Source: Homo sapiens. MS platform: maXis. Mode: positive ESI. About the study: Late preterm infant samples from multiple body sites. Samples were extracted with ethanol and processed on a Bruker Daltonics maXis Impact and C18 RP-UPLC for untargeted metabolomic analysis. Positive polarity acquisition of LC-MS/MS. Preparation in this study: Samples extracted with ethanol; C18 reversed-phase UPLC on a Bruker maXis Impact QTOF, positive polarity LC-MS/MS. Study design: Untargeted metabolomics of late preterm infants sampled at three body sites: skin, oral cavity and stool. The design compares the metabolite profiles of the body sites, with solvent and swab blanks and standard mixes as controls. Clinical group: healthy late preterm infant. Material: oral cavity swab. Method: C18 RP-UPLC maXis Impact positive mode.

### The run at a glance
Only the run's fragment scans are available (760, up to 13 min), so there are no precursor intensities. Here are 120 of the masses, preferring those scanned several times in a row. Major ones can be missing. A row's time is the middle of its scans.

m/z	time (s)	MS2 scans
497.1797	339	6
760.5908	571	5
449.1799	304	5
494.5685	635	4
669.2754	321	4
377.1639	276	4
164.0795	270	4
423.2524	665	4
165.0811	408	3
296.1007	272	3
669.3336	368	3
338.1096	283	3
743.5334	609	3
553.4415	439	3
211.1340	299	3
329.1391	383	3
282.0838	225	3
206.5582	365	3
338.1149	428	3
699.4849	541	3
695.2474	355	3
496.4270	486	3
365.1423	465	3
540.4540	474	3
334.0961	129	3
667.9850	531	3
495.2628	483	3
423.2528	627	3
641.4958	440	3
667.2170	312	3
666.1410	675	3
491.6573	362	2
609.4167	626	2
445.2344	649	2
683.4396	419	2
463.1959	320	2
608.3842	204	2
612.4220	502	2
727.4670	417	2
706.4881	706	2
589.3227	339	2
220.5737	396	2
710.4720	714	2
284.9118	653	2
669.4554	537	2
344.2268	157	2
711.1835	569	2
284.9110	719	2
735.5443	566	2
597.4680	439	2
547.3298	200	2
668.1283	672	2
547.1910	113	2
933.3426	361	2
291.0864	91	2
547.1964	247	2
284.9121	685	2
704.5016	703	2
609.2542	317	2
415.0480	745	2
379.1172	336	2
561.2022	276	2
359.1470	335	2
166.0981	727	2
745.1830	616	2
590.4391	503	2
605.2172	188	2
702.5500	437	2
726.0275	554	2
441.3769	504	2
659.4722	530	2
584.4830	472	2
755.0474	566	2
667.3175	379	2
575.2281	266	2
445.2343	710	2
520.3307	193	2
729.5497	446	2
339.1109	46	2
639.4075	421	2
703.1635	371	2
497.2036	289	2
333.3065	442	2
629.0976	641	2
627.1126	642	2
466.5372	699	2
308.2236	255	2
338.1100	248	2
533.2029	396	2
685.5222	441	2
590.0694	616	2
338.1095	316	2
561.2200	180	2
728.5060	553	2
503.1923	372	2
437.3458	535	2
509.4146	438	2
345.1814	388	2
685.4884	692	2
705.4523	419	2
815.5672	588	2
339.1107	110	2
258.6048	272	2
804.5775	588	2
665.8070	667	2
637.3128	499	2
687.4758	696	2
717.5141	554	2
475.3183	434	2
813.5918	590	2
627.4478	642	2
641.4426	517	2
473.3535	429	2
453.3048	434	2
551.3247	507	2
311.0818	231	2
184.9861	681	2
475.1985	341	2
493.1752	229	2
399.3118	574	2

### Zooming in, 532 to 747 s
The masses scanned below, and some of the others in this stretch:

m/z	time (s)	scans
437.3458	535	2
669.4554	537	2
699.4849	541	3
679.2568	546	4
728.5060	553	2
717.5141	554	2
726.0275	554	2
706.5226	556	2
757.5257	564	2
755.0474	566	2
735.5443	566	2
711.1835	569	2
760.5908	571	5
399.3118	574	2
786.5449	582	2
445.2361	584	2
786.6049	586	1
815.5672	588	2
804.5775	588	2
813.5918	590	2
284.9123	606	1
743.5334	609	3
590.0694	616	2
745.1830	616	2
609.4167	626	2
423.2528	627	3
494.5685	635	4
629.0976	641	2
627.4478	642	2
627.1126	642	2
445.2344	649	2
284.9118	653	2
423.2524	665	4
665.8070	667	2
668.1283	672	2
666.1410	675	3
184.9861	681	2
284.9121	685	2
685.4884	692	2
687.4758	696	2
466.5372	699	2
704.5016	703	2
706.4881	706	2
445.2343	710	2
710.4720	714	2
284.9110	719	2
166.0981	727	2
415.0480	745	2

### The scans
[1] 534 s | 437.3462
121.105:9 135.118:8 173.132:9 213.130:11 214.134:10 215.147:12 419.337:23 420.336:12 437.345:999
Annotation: Tentative composition C30H45O2+. This scan alone may not settle the call.
Fragment ions: 437.345 C30H45O2+ precursor; 213.130 C15H17O+; 173.132 C13H17+; 135.118 C10H15+

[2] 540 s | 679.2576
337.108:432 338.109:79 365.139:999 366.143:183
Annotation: Candidate ion formulas, none certain: C31H44NaO15+, score 0.14; C28H43N2O17+, score 0.10. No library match.

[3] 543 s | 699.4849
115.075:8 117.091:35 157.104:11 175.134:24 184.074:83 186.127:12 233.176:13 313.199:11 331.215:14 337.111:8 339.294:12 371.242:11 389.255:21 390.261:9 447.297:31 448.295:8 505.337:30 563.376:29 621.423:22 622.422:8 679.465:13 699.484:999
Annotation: Tentative composition C38H69NO8P+. The selected precursor is its M+1 isotope peak.

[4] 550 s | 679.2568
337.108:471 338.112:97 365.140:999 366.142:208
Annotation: Candidate ion formulas, none certain: C31H44NaO15+, score 0.09. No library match.

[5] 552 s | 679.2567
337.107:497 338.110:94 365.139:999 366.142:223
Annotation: Candidate ion formulas, none certain: C33H43O15+, score 0.16; C28H43N2O17+, score 0.08. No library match.

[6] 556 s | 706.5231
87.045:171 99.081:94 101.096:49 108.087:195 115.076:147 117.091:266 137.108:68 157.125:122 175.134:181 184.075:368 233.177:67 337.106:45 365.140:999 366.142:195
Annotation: By mass alone: 157.125 C9H17O2+, 137.108 C8H13N2+, 87.045 C4H7O2+. No confident formula. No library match.

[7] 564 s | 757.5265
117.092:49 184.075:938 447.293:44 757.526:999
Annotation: Tentative composition C42H75N2NaO6P+. Another ion of the same compound would help confirm this.
Fragment ions: 757.526 C42H75N2NaO6P+ precursor; 447.293 C20H45N2NaO5P+; 117.092 C6H13O2+

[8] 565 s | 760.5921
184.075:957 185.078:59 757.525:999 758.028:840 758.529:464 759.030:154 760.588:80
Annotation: Tentative composition C42H83NO8P+. Much of the strong signal is not assigned to this ion.

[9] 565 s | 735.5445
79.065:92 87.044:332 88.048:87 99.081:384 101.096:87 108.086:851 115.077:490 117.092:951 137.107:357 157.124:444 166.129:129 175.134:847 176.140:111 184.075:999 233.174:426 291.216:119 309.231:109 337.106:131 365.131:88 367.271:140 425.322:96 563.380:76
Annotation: Tentative composition C42H76N2O6P+. This scan alone may not settle the call.
Fragment ions: 175.134 C9H19O3+; 157.124 C9H17O2+; 137.107 C8H13N2+; 117.092 C6H13O2+; 115.077 C6H11O2+; 101.096 C6H13O+; 99.081 C6H11O+; 87.044 C4H7O2+

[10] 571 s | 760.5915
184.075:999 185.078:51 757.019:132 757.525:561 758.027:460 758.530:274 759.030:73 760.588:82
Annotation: Tentative composition C42H83NO8P+. Much of the strong signal is not assigned to this ion.

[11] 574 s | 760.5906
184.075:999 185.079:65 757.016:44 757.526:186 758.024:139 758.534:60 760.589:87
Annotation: Tentative composition C42H83NO8P+.

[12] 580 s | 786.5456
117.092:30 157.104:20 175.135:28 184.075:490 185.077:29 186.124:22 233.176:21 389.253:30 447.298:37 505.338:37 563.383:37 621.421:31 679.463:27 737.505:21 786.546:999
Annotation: Tentative composition C44H78NNaO7P+. Another ion of the same compound would help confirm this.
Fragment ions: 786.546 C44H78NNaO7P+ precursor; 447.298 C25H45NaO3P+; 233.176 C12H25O4+; 186.124 C11H17NNa+; 175.135 C9H19O3+; 117.092 C6H13O2+

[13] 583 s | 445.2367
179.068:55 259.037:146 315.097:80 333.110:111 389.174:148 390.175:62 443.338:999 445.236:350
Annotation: Tentative composition C20H39NaO7P+. This scan alone may not settle the call.

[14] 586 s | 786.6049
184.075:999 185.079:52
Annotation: Fragments are those of a phosphatidylcholine. Mass fits PC 36:2, C44H84NO8P, as [M+H]+. Only the total of carbons and double bonds is known.

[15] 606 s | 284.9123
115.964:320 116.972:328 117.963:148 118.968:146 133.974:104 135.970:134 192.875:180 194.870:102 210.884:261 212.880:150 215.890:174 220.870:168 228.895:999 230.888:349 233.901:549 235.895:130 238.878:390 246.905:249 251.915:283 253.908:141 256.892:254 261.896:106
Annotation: Reads as inorganic or metal-containing ion.

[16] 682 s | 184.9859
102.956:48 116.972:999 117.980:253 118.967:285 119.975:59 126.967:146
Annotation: Reads as inorganic or metal-containing ion.

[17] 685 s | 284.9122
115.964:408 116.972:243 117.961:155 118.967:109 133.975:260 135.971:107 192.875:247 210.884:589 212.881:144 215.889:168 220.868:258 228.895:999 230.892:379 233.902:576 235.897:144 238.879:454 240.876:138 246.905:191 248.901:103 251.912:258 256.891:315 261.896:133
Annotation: Reads as inorganic or metal-containing ion.

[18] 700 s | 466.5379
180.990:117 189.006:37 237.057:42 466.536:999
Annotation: Tentative composition C32H68N+. This scan alone may not settle the call.

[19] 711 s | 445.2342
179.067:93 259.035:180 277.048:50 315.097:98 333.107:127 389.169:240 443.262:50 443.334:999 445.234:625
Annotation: Tentative composition C20H39NaO7P+.

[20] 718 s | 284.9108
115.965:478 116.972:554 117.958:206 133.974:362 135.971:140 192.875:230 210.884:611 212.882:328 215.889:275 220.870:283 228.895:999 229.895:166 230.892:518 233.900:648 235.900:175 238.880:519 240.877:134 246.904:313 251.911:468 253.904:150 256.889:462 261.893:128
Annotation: Reads as inorganic or metal-containing ion.

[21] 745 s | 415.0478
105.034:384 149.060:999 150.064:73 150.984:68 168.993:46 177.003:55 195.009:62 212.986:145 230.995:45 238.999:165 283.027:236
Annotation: Candidate ion formulas, none certain: C18H16NaO8S+, score 0.13; C15H15N2O10S+, score 0.11. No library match.

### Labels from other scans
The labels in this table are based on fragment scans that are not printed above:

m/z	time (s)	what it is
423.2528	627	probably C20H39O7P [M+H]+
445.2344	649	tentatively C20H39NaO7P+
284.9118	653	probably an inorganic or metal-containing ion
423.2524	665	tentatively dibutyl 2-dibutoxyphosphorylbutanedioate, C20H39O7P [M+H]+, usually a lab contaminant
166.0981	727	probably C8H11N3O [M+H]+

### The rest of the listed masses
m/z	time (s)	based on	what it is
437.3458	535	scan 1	tentatively C30H45O2+
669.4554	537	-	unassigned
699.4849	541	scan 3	perhaps an isotope peak of C38H69NO8P+
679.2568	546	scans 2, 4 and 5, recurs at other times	unassigned (perhaps background, or a peak's tail)
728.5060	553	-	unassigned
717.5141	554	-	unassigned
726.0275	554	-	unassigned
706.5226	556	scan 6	unassigned
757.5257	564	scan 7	tentatively C42H75N2NaO6P+
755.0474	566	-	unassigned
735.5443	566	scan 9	tentatively C42H76N2O6P+
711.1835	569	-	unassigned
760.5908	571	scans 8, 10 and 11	tentatively C42H83NO8P+ (the spectrum may be mixed)
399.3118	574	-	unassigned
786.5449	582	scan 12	tentatively C44H78NNaO7P+
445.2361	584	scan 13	tentatively C20H39NaO7P+
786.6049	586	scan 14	PC 36:2, C44H84NO8P [M+H]+
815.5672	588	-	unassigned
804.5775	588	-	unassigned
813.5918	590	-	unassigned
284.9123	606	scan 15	probably an inorganic or metal-containing ion
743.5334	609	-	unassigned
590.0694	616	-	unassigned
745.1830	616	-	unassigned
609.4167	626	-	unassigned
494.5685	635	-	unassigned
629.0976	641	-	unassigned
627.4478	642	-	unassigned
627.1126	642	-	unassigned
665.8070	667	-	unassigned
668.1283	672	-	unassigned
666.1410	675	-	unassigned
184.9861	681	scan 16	probably an inorganic or metal-containing ion
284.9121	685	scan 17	probably an inorganic or metal-containing ion
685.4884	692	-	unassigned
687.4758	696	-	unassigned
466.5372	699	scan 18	tentatively C32H68N+
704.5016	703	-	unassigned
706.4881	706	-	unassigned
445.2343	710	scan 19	tentatively C20H39NaO7P+
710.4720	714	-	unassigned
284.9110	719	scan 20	probably an inorganic or metal-containing ion
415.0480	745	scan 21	unassigned